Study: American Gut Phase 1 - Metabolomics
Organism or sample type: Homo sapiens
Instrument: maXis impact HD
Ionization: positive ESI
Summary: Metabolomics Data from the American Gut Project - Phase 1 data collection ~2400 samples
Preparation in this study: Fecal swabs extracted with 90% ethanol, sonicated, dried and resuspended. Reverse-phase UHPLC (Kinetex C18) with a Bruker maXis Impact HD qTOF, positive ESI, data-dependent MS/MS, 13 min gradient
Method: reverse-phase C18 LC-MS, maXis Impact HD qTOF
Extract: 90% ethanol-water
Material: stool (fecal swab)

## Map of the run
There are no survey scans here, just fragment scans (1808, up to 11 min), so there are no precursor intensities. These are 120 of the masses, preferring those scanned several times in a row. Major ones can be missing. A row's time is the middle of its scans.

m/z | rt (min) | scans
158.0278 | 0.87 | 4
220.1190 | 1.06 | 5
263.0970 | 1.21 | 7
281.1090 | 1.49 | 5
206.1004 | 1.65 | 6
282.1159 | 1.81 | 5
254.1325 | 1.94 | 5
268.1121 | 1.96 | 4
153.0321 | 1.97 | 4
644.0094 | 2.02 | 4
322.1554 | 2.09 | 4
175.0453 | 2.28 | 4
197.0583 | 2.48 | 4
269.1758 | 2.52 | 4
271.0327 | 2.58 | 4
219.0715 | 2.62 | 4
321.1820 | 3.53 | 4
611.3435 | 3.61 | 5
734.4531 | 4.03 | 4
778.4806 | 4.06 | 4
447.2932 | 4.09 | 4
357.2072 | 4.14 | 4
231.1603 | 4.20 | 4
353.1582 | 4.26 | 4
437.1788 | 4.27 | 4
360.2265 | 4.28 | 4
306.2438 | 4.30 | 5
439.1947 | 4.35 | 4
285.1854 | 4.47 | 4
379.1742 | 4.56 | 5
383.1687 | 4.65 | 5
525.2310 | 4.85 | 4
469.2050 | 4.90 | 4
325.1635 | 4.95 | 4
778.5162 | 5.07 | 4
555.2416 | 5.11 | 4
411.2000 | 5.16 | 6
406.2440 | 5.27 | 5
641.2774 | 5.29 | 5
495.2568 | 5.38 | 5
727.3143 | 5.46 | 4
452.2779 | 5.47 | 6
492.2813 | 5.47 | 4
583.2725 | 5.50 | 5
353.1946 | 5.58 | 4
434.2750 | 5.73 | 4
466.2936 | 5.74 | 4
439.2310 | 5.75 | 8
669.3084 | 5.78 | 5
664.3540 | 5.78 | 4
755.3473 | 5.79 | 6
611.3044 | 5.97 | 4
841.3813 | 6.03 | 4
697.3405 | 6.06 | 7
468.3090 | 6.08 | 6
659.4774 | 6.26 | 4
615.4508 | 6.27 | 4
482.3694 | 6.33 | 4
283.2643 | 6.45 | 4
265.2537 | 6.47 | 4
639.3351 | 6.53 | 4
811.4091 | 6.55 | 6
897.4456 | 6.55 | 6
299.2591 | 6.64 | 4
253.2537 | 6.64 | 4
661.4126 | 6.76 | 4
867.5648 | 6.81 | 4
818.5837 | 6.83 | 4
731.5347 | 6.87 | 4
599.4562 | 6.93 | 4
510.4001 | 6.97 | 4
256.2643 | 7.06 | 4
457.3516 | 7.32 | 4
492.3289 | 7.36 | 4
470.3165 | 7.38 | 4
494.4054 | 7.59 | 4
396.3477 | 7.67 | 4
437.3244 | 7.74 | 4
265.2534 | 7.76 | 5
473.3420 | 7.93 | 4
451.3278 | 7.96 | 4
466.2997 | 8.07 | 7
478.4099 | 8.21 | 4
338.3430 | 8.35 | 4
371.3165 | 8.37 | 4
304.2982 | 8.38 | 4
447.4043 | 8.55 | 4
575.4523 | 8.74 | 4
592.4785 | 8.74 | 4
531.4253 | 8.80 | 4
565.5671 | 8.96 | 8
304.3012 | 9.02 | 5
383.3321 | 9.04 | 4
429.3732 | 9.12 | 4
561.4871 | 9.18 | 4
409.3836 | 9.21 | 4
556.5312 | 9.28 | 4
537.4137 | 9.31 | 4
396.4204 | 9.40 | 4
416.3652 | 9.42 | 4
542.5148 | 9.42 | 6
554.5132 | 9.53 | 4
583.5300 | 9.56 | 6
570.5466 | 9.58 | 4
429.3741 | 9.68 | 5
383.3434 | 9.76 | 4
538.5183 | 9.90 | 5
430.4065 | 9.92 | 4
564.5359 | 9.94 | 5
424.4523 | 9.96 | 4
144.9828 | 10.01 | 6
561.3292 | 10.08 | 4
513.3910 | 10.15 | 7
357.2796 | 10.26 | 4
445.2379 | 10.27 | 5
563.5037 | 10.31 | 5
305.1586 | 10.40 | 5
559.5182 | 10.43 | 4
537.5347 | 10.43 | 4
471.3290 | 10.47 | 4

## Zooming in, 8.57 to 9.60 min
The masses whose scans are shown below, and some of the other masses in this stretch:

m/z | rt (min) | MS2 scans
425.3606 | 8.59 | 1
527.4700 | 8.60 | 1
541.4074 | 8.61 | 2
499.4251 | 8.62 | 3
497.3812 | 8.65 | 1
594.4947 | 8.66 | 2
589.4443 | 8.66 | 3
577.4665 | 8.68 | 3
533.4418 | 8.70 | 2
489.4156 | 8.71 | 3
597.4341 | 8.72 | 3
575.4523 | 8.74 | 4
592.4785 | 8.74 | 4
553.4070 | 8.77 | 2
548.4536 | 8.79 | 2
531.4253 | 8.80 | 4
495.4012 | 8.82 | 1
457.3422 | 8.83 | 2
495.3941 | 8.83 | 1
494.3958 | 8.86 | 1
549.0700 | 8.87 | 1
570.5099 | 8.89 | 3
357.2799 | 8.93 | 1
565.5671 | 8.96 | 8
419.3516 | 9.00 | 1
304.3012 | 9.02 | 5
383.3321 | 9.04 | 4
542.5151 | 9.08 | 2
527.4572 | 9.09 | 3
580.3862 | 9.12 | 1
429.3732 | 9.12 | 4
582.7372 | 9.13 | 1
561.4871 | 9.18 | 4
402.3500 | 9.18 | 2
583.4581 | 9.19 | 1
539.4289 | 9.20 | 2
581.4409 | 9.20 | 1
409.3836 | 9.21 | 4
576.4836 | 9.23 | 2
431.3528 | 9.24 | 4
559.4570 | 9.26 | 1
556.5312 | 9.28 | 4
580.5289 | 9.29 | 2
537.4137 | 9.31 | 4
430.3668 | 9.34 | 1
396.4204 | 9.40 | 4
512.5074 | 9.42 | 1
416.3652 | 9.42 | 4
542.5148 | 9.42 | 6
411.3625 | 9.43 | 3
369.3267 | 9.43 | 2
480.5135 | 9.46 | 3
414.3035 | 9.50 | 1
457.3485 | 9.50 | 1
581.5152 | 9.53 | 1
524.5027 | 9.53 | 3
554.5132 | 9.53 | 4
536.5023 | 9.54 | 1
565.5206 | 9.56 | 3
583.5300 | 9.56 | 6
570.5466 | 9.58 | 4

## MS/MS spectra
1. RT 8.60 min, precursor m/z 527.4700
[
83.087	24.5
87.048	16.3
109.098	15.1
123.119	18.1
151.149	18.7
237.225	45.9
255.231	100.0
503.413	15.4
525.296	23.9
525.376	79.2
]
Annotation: Ion formula probably C32H63O5+. This scan alone may not settle the call. Some main peaks are unassigned, so the spectrum may be mixed.

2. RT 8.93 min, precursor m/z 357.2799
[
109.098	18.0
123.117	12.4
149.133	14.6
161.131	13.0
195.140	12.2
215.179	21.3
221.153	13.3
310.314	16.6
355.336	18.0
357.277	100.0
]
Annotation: Composition C24H37O2+; not identified further. This scan alone may not settle the call.

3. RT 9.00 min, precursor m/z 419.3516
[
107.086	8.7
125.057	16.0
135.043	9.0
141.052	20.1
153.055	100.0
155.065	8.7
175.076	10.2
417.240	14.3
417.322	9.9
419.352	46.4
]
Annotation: C27H47O3+; most likely C27H46O3 as [M+H]+. No structure assigned. Confidence 0.79.
Fragment ions:
- 107.086 C8H11+
- 135.043 C8H7O2+
- 153.055 C8H9O3+
- 175.076 C11H11O2+
- 419.352 C27H47O3+ (precursor)
Structure candidates for C27H46O3 [M+H]+, most likely first:
- 7alpha,25-dihydroxycholesterol, CC(CCCC(C)(C)O)C1CCC2C3C(O)C=C4CC(O)CCC4(C)C3CCC12C 5%
- methyl 4-nonadecoxybenzoate, CCCCCCCCCCCCCCCCCCCOc1ccc(C(=O)OC)cc1 4%
- cholest-5-ene-3beta,7alpha,26-triol, CC(CO)CCCC(C)C1CCC2C3C(O)C=C4CC(O)CCC4(C)C3CCC12C 4%
- something else 87%

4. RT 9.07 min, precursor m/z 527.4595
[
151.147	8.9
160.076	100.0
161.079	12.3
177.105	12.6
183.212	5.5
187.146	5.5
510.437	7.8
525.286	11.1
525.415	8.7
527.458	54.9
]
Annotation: Tentatively N-lignoceroyl-5-hydroxytryptamide, CCCCCCCCCCCCCCCCCCCCCCCC(=O)NCCc1c[nH]c2ccc(O)cc12 or a related isomer (C34H58N2O2, [M+H]+). Confidence 0.58. Class: Indoles and derivatives.
Fragment ions:
- 160.076 C10H10NO+
- 527.458 C34H59N2O2+ (precursor)
Structure candidates for C34H58N2O2 [M+H]+, most likely first:
- N-lignoceroyl-5-hydroxytryptamide, CCCCCCCCCCCCCCCCCCCCCCCC(=O)NCCc1c[nH]c2ccc(O)cc12 43%
- something else 57%

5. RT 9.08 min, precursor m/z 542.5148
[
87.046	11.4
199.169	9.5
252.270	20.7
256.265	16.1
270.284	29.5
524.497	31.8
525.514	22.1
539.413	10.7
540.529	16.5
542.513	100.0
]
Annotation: Composition C33H68NO4+; not identified further.

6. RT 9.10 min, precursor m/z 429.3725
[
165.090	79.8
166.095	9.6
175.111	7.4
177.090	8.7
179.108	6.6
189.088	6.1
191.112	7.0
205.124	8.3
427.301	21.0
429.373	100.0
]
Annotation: Ion formula probably C29H49O2+. Confidence 0.84.
Fragment ions:
- 165.090 C10H13O2+
- 175.111 C12H15O+
- 177.090 C11H13O2+
- 429.373 C29H49O2+ (precursor)

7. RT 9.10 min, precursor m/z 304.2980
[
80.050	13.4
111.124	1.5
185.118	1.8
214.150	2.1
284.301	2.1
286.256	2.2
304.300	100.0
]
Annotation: Tentatively Cetylpyridinium, CCCCCCCCCCCCCCCC[n+]1ccccc1 or a related isomer (C21H38N, [M]+). This scan alone may not settle the call. Confidence 0.59.
Fragment ions:
- 80.050 C5H6N+
- 304.300 C21H38N+ (precursor)

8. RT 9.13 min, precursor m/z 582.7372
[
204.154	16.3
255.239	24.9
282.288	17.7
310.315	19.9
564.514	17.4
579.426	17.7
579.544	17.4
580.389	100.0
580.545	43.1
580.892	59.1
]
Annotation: No annotation.

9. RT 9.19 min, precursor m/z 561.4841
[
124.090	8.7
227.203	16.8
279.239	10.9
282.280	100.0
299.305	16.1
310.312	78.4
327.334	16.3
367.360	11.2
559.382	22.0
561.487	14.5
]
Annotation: Ion formula probably C36H65O4+. This scan alone may not settle the call. Some main peaks are unassigned, so the spectrum may be mixed.

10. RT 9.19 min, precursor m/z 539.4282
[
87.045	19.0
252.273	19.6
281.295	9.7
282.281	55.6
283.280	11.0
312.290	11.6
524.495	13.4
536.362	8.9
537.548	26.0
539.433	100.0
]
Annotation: By mass alone: 87.045 C4H7O2+.

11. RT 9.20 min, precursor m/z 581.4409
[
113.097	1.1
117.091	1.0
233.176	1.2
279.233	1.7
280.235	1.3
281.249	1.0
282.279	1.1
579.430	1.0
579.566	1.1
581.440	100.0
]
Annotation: Ion formula probably C32H62NaO7+. This ion alone may not settle the call.

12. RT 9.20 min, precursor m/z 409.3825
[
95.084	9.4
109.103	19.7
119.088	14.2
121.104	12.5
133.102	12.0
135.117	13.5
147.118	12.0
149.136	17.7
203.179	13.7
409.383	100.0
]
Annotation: Ion formula probably C30H49+.

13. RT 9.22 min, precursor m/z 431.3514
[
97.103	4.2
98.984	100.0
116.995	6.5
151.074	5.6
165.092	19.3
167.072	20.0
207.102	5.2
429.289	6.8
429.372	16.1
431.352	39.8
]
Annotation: Ion formula probably C28H47O3+. This scan alone may not settle the call. Some main peaks are unassigned, so the spectrum may be mixed.

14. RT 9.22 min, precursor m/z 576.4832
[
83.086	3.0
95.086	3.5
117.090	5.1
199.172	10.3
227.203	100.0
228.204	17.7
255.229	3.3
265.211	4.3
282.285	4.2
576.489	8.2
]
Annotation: Ion formula probably C32H66NO7+. This ion alone may not settle the call.

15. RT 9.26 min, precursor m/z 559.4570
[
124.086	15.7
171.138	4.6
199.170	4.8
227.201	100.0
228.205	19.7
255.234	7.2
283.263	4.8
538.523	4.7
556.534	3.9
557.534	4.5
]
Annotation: C32H63O7+; most likely C32H62O7 as [M+H]+. No structure assigned. This scan alone may not settle the call. Confidence 0.84.
Fragment ions:
- 171.138 C10H19O2+
- 199.170 C12H23O2+
- 227.201 C14H27O2+
- 283.263 C18H35O2+
Structure candidates, most likely first:
- CCCCCCCCCCCC(=O)OCCOCCOCCOCCOC(=O)CCCCCCCCCCC as [M+H]+ 38%
- CCCCCCCCCCCC(=O)OCCOCCOCCOCCOCCOCCOCCCCCCCC as [M+H-H2O]+ 10%
- something else 52%

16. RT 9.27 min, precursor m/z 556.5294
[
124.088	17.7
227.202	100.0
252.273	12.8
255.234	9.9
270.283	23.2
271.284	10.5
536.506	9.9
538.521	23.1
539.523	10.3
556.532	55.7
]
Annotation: Composition C34H70NO4+; not identified further. This scan alone may not settle the call.

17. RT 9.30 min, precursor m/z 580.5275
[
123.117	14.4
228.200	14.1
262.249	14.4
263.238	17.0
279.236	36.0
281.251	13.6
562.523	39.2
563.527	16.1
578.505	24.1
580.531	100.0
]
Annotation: Composition C36H70NO4+; not identified further. This scan alone may not settle the call.

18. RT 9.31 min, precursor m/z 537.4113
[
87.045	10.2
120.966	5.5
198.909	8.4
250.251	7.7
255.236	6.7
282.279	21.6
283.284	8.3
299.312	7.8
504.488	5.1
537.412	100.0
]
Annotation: Ion formula probably C30H58NaO6+. This ion alone may not settle the call.

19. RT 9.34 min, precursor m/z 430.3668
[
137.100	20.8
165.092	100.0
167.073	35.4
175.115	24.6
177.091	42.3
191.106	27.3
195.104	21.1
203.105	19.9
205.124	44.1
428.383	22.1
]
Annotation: Ion formula probably C28H48NO2+.

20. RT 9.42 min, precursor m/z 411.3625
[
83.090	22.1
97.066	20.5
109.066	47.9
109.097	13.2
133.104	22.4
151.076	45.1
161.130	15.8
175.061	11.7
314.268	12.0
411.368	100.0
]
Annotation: By mass alone: 97.066 C6H9O+.

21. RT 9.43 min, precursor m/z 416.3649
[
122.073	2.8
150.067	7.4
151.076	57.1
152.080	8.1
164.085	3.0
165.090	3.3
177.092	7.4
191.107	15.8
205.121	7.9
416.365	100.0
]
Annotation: Ranked ion formulas (unconfirmed): C24H51NO2P+ 0.08.

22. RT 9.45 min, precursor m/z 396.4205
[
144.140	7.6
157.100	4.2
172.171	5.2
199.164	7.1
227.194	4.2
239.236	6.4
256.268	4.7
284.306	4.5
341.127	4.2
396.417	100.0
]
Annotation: Ion formula probably C26H54NO+. This scan alone may not settle the call.

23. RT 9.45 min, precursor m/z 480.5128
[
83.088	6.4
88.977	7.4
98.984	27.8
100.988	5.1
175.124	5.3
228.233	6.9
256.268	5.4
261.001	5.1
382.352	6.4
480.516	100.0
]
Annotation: Ion formula probably C32H66NO+. This scan alone may not settle the call.

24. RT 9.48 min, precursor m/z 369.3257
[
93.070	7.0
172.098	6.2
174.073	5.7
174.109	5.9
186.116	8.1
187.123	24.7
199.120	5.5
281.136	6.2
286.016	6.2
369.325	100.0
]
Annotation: Ion formula probably C25H41N2+.

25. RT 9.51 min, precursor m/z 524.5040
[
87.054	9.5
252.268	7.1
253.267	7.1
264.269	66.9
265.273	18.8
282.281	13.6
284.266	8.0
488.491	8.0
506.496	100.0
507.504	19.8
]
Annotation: Composition C33H66NO3+; not identified further. This scan alone may not settle the call.

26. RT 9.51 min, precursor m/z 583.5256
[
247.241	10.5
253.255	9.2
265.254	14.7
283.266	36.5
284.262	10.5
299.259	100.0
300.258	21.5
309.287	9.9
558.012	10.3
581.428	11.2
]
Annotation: C36H71O5+; most likely C36H70O5 as [M+H]+. No structure assigned. This scan alone may not settle the call. Confidence 0.91.
Fragment ions:
- 247.241 C18H31+
- 299.259 C18H35O3+
Structure candidates for C36H70O5 [M+H]+, most likely first:
- 12-(12-hydroxyoctadecanoyloxy)octadecanoic acid, CCCCCCC(O)CCCCCCCCCCC(=O)OC(CCCCCC)CCCCCCCCCCC(=O)O 11%
- 12-(7-hydroxyoctadecanoyloxy)octadecanoic acid, CCCCCCCCCCCC(O)CCCCCC(=O)OC(CCCCCC)CCCCCCCCCCC(=O)O 5%
- something else 84%

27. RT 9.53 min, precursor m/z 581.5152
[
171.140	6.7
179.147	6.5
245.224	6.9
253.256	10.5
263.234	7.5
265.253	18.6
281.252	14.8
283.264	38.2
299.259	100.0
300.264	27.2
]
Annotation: Ion formula probably C36H69O5+.
Fragment ions:
- 265.253 C18H33O+
- 283.264 C18H35O2+
- 299.259 C18H35O3+

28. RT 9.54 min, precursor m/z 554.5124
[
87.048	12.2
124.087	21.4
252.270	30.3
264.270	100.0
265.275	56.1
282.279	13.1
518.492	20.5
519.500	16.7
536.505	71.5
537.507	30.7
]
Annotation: Composition C34H68NO4+; not identified further. Confidence 1.00.
Fragment ions:
- 252.270 C17H34N+
- 282.279 C18H36NO+
- 518.492 C34H64NO2+ (2 H2O lost)
- 536.505 C34H66NO3+ (H2O lost)

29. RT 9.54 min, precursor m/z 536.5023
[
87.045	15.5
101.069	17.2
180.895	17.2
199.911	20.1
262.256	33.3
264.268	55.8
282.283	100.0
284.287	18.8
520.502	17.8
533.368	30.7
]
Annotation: Ion formula probably C34H66NO3+. Some main peaks are unassigned, so the spectrum may be mixed.

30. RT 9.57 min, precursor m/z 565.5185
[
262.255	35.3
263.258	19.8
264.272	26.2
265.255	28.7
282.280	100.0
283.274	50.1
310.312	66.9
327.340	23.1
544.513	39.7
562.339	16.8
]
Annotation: Composition C36H69O4+; not identified further. This scan alone may not settle the call. Some main peaks are unassigned, so the spectrum may be mixed.

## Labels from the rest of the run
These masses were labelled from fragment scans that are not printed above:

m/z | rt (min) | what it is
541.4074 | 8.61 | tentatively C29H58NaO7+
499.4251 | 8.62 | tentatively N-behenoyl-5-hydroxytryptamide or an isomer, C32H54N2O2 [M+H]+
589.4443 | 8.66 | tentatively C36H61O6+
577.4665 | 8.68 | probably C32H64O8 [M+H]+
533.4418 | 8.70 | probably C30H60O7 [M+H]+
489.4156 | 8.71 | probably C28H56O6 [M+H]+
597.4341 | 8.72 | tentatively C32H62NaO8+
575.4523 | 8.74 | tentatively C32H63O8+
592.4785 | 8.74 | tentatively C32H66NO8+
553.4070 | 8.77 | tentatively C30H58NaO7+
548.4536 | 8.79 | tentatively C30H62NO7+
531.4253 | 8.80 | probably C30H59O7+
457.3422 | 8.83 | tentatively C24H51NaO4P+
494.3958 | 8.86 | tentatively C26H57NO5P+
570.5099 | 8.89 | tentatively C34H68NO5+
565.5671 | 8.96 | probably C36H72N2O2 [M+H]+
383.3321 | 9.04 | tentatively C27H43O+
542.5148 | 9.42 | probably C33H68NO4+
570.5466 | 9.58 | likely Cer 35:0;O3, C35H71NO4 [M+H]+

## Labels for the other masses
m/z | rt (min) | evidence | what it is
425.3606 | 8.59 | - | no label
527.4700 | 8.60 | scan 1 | tentatively C32H63O5+ (the spectrum may be mixed)
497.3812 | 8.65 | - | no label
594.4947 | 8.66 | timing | probably [M+NH4]+ of the molecule that gives 577.4665 (C32H64O8)
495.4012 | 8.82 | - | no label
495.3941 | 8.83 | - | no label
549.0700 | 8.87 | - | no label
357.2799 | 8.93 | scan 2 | probably C24H37O2+
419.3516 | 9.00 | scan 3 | probably C27H46O3 [M+H]+
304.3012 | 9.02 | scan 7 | tentatively Cetylpyridinium or an isomer, C21H38N [M]+, usually a lab contaminant
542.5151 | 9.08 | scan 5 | probably C33H68NO4+
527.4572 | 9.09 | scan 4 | tentatively N-lignoceroyl-5-hydroxytryptamide or an isomer, C34H58N2O2 [M+H]+
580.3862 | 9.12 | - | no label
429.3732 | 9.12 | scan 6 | tentatively C29H49O2+
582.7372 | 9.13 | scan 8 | no label
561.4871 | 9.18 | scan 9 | tentatively C36H65O4+ (the spectrum may be mixed)
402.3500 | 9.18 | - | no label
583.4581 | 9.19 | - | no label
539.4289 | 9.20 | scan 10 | no label
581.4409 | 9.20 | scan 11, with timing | probably [M+Na]+ of the molecule that gives 559.4570 (C32H62O7)
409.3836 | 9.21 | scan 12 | tentatively C30H49+
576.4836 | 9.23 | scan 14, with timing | probably [M+NH4]+ of the molecule that gives 559.4570 (C32H62O7)
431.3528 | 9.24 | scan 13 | tentatively C28H47O3+ (the spectrum may be mixed)
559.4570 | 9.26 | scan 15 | probably C32H62O7 [M+H]+
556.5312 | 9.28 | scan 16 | probably C34H70NO4+
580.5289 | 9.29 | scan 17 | probably C36H70NO4+
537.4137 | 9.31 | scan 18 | tentatively C30H58NaO6+
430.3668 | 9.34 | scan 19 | tentatively C28H48NO2+
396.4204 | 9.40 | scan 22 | tentatively C26H54NO+
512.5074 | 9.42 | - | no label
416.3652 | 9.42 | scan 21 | no label
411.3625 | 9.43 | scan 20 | no label
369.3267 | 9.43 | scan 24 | tentatively C25H41N2+
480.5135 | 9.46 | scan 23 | tentatively C32H66NO+
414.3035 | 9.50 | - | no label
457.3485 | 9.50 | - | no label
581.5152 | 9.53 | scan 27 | tentatively C36H69O5+
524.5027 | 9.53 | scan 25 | probably C33H66NO3+
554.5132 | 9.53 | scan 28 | C34H68NO4+
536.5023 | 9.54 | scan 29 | tentatively C34H66NO3+ (the spectrum may be mixed)
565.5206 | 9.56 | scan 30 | probably C36H69O4+ (the spectrum may be mixed)
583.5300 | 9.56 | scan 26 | probably C36H70O5 [M+H]+

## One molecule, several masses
- At 8.68 min, 2 masses probably come from one molecule, C32H64O8: 577.4665 [M+H]+ and 594.4947 [M+NH4]+.
- At 9.26 min, 3 masses probably come from one molecule, C32H62O7: 559.4570 [M+H]+, 581.4409 [M+Na]+ and 576.4836 [M+NH4]+.